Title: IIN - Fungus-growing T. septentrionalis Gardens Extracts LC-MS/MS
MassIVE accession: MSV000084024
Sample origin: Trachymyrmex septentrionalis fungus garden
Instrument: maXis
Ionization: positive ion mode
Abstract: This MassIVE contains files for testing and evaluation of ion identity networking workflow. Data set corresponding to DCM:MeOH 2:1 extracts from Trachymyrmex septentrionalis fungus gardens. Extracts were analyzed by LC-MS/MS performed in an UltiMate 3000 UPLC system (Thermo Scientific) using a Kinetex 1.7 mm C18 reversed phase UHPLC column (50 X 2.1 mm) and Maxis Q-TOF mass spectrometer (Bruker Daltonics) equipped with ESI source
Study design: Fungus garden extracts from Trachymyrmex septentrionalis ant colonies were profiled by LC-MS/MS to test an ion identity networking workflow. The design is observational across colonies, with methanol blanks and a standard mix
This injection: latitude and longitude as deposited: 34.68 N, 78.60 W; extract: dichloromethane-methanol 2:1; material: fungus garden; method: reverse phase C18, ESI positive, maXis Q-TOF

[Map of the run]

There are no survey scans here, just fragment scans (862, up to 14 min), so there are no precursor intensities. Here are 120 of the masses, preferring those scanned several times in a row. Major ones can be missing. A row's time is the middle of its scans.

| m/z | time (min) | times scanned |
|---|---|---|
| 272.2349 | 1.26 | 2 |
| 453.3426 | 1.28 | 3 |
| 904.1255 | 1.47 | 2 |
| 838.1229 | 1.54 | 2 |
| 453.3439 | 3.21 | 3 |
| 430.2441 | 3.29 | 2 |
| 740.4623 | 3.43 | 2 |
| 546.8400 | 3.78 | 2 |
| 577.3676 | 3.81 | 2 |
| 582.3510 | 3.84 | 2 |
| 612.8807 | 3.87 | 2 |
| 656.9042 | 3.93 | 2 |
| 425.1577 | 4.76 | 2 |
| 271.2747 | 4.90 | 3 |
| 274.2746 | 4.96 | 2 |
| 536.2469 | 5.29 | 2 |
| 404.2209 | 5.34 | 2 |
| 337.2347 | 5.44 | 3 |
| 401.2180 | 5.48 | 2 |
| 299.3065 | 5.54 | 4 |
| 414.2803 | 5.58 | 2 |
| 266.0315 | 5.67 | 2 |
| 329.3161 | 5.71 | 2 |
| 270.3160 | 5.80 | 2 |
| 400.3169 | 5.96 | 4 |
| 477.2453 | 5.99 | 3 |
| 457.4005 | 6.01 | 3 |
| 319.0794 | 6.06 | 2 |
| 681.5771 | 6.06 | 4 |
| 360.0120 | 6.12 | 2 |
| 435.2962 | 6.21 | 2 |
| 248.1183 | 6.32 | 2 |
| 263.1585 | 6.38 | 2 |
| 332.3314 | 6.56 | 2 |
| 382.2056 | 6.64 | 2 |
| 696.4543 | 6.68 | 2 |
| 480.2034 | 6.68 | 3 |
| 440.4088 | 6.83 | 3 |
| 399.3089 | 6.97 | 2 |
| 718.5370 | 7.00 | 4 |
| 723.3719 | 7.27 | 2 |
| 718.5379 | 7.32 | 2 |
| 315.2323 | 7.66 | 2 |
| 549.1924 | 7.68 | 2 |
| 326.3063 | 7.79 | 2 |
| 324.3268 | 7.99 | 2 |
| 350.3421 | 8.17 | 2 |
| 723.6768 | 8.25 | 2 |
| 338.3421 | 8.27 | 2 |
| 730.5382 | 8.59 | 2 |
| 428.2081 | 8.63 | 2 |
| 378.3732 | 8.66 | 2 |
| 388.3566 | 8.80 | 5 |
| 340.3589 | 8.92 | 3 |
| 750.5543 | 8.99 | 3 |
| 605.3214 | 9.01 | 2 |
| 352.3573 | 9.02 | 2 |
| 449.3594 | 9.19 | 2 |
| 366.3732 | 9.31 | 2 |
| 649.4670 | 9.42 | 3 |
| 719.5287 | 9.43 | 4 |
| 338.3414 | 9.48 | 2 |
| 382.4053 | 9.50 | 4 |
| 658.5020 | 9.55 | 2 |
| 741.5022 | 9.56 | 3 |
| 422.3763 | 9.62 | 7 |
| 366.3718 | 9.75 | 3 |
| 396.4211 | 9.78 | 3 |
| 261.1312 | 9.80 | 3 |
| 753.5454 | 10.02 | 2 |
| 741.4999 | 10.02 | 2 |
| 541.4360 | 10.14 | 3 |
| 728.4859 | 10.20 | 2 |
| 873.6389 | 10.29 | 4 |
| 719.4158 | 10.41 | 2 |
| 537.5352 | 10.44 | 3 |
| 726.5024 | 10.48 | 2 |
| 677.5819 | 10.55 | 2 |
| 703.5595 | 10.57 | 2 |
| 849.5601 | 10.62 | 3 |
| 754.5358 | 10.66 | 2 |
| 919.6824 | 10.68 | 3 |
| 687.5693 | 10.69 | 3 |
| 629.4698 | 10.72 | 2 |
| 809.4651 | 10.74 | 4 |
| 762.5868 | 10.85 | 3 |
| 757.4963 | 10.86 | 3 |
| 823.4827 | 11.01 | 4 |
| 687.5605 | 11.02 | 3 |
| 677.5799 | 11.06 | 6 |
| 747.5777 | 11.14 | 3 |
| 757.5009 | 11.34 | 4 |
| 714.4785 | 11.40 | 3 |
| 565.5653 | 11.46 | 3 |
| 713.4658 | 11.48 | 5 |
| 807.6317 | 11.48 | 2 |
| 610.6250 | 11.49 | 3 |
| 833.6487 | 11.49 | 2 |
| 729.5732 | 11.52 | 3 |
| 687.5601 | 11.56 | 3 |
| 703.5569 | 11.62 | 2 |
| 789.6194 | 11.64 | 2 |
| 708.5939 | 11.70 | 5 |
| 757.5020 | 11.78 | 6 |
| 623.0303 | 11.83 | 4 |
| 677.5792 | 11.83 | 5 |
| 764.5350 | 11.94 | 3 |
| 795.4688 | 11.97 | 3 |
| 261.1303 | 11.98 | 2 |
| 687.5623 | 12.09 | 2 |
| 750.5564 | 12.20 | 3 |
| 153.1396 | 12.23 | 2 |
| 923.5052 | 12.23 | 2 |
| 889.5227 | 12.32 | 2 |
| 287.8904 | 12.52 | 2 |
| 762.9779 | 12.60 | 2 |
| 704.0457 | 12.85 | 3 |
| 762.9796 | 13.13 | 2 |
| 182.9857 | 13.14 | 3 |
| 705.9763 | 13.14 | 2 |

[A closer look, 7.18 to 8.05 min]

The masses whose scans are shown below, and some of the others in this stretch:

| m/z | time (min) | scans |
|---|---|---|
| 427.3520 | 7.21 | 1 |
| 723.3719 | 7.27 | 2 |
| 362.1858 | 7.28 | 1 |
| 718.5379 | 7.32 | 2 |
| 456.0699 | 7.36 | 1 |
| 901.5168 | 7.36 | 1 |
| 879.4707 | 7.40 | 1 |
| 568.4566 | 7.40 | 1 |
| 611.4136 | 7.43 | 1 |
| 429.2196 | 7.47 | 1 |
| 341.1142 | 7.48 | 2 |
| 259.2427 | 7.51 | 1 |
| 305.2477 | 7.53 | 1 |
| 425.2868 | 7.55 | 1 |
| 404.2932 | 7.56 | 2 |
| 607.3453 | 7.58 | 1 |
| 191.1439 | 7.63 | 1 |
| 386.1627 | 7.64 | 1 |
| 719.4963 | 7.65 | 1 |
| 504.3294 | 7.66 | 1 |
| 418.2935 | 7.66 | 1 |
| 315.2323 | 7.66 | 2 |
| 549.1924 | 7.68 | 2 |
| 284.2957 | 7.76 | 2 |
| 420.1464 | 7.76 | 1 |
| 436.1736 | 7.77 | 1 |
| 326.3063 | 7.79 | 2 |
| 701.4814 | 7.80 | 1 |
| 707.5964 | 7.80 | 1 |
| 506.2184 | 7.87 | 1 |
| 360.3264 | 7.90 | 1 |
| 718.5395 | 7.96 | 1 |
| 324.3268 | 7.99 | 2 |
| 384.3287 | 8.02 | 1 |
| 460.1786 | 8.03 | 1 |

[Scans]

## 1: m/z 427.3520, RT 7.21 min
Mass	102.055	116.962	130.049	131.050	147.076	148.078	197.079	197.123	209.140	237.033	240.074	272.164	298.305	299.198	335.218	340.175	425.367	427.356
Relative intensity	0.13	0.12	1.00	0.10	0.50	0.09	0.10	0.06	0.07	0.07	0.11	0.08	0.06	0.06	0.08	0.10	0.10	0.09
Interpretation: C24H47N2O4+; most likely C24H46N2O4 as [M+H]+. No structure assigned. Confidence 0.84. Likely class: Carboxylic acids and derivatives.
Fragment ions: 427.356 = C24H47N2O4+ (precursor); 299.198 = C15H27N2O4+ loss of C9H20; 197.079 = C10H13O4+; 147.076 = C5H11N2O3+; 130.049 = C5H8NO3+; 102.055 = C4H8NO2+

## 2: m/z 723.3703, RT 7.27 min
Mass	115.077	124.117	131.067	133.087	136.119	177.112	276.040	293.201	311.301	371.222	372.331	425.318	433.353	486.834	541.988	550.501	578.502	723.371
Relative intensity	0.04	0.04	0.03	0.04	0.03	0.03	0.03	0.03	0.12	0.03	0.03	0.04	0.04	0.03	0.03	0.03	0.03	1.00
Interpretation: Best ion formula, uncertain: C36H60KO12+. Another ion of the same compound would help confirm this.

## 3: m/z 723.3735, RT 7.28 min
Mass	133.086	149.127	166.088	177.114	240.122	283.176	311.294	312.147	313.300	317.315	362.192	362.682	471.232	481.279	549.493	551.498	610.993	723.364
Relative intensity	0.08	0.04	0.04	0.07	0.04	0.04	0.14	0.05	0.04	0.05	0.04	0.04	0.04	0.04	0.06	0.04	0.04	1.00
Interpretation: Low-mass fragments fit 149.127 C6H17N2O2+.

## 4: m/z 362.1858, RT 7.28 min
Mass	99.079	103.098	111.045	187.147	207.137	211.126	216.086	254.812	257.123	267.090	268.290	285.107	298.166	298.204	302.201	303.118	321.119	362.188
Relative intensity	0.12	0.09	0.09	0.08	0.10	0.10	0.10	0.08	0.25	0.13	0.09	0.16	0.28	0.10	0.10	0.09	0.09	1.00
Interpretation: Best ion formula, uncertain: C22H24N3O2+.

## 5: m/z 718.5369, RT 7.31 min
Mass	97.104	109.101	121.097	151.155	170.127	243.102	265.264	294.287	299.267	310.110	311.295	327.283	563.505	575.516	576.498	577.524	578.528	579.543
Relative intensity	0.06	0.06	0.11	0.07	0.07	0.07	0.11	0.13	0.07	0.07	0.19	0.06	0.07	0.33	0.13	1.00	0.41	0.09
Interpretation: Fragments are those of a phosphatidylethanolamine. Mass fits PE 34:1, C39H76NO8P, as [M+H]+. Only the total of carbons and double bonds is known.
Fragment ions: 577.524 = C37H69O4+ loss of C2H8NO4P; 576.498 = C36H66NO4+; 575.516 = C34H72O4P+ loss of C5H5NO4; 563.505 = C36H67O4+ loss of C3H10NO4P; 311.295 = C20H39O2+; 243.102 = C15H15O3+; 109.101 = C8H13+

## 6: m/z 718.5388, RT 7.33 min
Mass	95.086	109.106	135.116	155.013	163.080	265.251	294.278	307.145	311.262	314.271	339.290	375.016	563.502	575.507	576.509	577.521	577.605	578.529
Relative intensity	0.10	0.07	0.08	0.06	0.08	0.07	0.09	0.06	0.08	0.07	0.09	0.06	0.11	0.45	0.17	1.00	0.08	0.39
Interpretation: [M+H]+ of PE 34:1, C39H76NO8P (rule-based lipid annotation). Only the total of carbons and double bonds is known.
Fragment ions: 578.529 = C33H73NO4P+ loss of C6H4O4; 577.521 = C37H69O4+ loss of C2H8NO4P; 575.507 = C37H67O4+; 563.502 = C36H67O4+ loss of C3H10NO4P; 339.290 = C21H39O3+; 314.271 = C18H36NO3+; 294.278 = C19H36NO+; 265.251 = C18H33O+; 135.116 = C10H15+; 95.086 = C7H11+

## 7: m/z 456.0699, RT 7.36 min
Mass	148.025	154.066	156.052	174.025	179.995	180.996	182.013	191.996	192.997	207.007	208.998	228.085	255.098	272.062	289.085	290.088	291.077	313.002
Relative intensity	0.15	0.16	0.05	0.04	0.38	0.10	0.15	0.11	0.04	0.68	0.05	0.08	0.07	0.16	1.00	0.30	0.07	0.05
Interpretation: Ranked ion formulas (unconfirmed): C17H18N3O10S+ 0.20.

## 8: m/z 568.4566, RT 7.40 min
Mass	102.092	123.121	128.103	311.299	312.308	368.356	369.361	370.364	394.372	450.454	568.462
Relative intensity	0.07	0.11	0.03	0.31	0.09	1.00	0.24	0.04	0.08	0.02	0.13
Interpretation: Best ion formula, uncertain: C33H62NO6+. A better scan would help confirm this.

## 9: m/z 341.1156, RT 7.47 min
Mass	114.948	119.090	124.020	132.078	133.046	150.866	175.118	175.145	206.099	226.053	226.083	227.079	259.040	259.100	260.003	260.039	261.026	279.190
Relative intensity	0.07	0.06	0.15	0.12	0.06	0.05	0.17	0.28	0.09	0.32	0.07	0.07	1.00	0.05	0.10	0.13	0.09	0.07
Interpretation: Best ion formula, uncertain: C19H21N2S2+. A better scan would help confirm this. Some main peaks are unassigned, so the spectrum may be mixed.

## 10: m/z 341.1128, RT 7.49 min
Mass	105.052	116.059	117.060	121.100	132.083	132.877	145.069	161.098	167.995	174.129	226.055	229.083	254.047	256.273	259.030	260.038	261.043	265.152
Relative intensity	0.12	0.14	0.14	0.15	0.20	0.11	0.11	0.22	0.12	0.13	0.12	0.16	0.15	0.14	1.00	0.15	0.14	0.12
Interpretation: Best ion formula, uncertain: C19H21N2S2+. A better scan would help confirm this. Some main peaks are unassigned, so the spectrum may be mixed.

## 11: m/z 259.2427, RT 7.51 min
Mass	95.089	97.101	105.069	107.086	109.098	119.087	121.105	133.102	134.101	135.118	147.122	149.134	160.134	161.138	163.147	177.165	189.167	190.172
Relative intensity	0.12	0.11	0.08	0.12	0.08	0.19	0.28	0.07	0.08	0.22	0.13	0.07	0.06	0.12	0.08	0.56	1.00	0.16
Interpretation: The ion is C19H31+. A better scan would help confirm this. Some main peaks are unassigned, so the spectrum may be mixed.

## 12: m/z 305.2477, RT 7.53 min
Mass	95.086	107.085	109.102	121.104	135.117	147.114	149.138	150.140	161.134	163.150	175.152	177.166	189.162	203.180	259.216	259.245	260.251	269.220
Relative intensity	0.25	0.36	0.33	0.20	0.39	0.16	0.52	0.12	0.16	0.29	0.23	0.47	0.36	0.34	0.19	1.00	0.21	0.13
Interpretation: The ion is C20H33O2+.

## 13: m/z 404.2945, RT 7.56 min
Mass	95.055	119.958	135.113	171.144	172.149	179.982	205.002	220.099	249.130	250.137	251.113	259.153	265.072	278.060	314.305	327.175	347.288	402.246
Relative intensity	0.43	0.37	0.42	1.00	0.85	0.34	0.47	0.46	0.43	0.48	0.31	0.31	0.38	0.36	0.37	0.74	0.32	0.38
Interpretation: Best ion formula, uncertain: C26H39NNaO+. Another ion of the same compound would help confirm this. Some main peaks are unassigned, so the spectrum may be mixed.

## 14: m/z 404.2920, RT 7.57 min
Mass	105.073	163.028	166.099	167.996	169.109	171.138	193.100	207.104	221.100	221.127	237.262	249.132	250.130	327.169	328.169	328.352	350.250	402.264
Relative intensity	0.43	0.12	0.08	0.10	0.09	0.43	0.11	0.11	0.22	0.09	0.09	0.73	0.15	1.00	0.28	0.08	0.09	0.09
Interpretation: Best ion formula, uncertain: C26H39NNaO+. Another ion of the same compound would help confirm this. Some main peaks are unassigned, so the spectrum may be mixed.

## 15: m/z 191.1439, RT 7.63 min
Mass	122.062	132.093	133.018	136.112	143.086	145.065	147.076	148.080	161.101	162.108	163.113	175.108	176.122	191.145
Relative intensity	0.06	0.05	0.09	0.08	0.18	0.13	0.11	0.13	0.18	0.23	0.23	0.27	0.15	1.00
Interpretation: Losses from the precursor: C2H4 to 163.113. Low-mass fragments fit 136.112 C9H14N+.

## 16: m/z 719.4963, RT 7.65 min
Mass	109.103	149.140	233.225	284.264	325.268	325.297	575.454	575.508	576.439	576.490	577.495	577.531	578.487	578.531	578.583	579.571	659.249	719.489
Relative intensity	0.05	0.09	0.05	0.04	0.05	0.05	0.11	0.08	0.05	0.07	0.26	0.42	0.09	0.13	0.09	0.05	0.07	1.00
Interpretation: Low-mass fragments fit 149.140 C5H17N4O+.

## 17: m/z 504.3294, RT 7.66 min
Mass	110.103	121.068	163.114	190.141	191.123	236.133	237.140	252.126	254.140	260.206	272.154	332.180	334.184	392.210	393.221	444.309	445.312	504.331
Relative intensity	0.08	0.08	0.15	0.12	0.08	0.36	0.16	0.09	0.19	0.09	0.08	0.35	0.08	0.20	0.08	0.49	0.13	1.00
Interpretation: The ion is C27H47NNaO6+. A better scan would help confirm this.

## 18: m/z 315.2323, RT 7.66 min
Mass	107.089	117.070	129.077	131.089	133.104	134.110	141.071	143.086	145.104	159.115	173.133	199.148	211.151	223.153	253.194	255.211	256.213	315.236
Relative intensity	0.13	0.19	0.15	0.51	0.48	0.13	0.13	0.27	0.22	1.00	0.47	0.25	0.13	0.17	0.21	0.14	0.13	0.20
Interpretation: Best ion formula, uncertain: C21H31O2+. Some main peaks are unassigned, so the spectrum may be mixed.

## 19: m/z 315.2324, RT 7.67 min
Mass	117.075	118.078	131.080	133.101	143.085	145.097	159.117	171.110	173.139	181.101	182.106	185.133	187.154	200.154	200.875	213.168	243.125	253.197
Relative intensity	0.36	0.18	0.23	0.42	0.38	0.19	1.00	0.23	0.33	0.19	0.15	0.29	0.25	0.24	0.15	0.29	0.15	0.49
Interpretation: The ion is C21H31O2+. Some main peaks are unassigned, so the spectrum may be mixed.

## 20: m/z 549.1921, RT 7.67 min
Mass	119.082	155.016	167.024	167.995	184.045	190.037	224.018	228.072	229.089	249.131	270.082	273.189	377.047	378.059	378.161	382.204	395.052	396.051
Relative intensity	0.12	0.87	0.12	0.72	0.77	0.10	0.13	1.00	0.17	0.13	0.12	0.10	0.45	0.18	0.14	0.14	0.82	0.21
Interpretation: C27H37N2O4S3+; most likely C27H36N2O4S3 as [M+H]+. No structure assigned. Confidence 0.75.
Fragment ions: 395.052 = C17H19N2O3S3+ loss of C10H18O; 382.204 = C20H32NO4S+ loss of C7H5NS2; 377.047 = C17H17N2O2S3+ loss of C10H20O2; 273.189 = C15H29O2S+; 270.082 = C9H20NO4S2+; 249.131 = C15H21OS+; 229.089 = C11H17O3S+; 228.072 = C7H18NO3S2+; 184.045 = C5H14NO2S2+; 155.016 = C7H7O2S+; 119.082 = C4H11N2O2+

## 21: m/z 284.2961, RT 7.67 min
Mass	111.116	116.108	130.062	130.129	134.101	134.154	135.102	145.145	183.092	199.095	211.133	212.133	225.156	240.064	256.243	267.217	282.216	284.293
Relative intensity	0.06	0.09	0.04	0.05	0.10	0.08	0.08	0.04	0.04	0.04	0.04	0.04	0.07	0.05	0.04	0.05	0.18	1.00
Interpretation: Best ion formula, uncertain: C18H38NO+. A better scan would help confirm this.

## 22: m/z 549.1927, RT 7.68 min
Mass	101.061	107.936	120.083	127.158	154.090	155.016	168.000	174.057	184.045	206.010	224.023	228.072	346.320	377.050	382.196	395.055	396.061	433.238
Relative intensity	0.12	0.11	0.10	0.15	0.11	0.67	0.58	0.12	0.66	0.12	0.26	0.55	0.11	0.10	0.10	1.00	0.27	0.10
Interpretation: C27H37N2O4S3+; most likely C27H36N2O4S3 as [M+H]+. No structure assigned. A better scan would help confirm this. Confidence 0.74.
Fragment ions: 395.055 = C17H19N2O3S3+ loss of C10H18O; 228.072 = C7H18NO3S2+; 206.010 = C10H8NS2+; 184.045 = C5H14NO2S2+; 174.057 = C7H12NO2S+; 155.016 = C7H7O2S+; 120.083 = C5H14NS+; 101.061 = C5H9O2+

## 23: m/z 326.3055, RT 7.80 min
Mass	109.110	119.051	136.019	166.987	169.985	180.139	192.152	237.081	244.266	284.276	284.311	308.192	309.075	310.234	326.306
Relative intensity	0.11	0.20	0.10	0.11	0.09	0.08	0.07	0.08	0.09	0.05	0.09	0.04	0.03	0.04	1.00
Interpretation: Best ion formula, uncertain: C20H40NO2+.

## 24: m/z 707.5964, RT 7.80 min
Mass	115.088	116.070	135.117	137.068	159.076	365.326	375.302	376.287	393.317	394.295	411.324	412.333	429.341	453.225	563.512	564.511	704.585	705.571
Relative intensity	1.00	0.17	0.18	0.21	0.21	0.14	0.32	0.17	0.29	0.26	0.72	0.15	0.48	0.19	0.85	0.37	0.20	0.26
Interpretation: Low-mass fragments fit 135.117 C10H15+, 116.070 C5H10NO2+, 115.088 C5H11N2O+.

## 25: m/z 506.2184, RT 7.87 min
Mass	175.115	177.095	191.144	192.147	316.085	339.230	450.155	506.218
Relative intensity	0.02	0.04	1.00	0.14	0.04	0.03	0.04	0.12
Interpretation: Best ion formula, uncertain: C30H36NO2S2+. Confidence 0.58.
Fragment ions: 506.218 = C30H36NO2S2+ (precursor); 450.155 = C26H28NO2S2+ loss of C4H8; 191.144 = C13H19O+; 177.095 = C8H17O2S+

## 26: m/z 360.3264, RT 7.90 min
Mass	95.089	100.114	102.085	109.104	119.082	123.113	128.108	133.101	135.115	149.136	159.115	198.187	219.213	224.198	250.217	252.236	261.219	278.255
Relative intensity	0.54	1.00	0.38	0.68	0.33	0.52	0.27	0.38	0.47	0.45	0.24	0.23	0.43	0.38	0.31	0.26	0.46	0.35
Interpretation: Best ion formula, uncertain: C24H42NO+. Some main peaks are unassigned, so the spectrum may be mixed.

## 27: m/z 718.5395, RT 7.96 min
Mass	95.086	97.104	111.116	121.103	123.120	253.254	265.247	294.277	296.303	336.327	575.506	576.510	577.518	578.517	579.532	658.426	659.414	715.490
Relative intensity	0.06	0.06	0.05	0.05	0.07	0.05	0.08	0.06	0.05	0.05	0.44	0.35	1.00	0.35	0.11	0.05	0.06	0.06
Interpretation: [M+H]+ of PE 34:1, C39H76NO8P (rule-based lipid annotation).
Fragment ions: 579.532 = C37H71O4+ loss of C2H6NO4P; 578.517 = C36H68NO4+ loss of C3H9O4P; 577.518 = C37H69O4+ loss of C2H8NO4P; 576.510 = C33H71NO4P+ loss of C6H6O4; 575.506 = C37H67O4+; 336.327 = C22H42NO+; 294.277 = C19H36NO+; 253.254 = C17H33O+; 111.116 = C8H15+; 95.086 = C7H11+

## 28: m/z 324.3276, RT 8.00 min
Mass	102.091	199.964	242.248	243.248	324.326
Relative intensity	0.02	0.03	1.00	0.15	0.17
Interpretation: C21H42NO+; most likely C21H41NO as [M+H]+. No structure assigned. Confidence 0.96.
Ranked candidates for C21H41NO [M+H]+: CCCCCCCCCCCCCCC(=O)NC1CCCCC1 (in silico) 10%; not listed 90%
Fragment ions: 324.326 = C21H42NO+ (precursor); 242.248 = C15H32NO+ loss of C6H10

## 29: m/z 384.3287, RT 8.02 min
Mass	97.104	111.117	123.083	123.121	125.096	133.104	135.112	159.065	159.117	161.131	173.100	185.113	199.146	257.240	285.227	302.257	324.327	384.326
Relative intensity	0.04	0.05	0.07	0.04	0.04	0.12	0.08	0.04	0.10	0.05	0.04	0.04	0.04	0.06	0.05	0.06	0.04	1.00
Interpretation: Best ion formula, uncertain: C26H42NO+. A better scan would help confirm this.

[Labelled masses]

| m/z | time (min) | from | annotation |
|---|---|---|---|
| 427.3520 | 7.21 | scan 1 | probably C24H46N2O4 [M+H]+ |
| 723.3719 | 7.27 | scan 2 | tentatively C36H60KO12+ |
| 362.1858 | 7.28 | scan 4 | tentatively C22H24N3O2+ |
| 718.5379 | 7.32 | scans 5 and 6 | PE 34:1, C39H76NO8P [M+H]+ |
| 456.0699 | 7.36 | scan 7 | unlabelled |
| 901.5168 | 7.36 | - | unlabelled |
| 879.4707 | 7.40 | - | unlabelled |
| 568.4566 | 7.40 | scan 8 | tentatively C33H62NO6+ |
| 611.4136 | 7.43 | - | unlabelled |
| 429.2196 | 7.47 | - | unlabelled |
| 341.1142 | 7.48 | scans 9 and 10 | tentatively C19H21N2S2+ (the spectrum may be mixed) |
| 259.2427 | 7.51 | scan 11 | probably C19H31+ (the spectrum may be mixed) |
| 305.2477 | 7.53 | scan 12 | probably C20H33O2+ |
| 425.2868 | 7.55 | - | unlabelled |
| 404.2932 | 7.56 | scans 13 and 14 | tentatively C26H39NNaO+ (the spectrum may be mixed) |
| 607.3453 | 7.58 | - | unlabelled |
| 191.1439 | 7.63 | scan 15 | unlabelled |
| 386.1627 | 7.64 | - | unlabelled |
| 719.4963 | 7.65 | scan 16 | unlabelled |
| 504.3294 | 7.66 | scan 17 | probably C27H47NNaO6+ |
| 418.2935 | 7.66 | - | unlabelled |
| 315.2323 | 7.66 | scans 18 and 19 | tentatively C21H31O2+ (the spectrum may be mixed) |
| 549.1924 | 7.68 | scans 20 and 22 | probably C27H36N2O4S3 [M+H]+ |
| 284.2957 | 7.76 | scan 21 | tentatively C18H38NO+ |
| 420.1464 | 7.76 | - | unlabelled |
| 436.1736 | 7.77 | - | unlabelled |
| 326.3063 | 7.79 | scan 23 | tentatively C20H40NO2+ |
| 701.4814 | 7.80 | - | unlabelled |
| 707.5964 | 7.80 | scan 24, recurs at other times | unlabelled (perhaps background, or a peak's tail) |
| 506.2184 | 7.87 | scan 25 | tentatively C30H36NO2S2+ |
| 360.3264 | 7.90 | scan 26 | tentatively C24H42NO+ (the spectrum may be mixed) |
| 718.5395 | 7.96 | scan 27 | PE 34:1, C39H76NO8P [M+H]+ |
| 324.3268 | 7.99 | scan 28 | probably C21H41NO [M+H]+ |
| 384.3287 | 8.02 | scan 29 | tentatively C26H42NO+ |
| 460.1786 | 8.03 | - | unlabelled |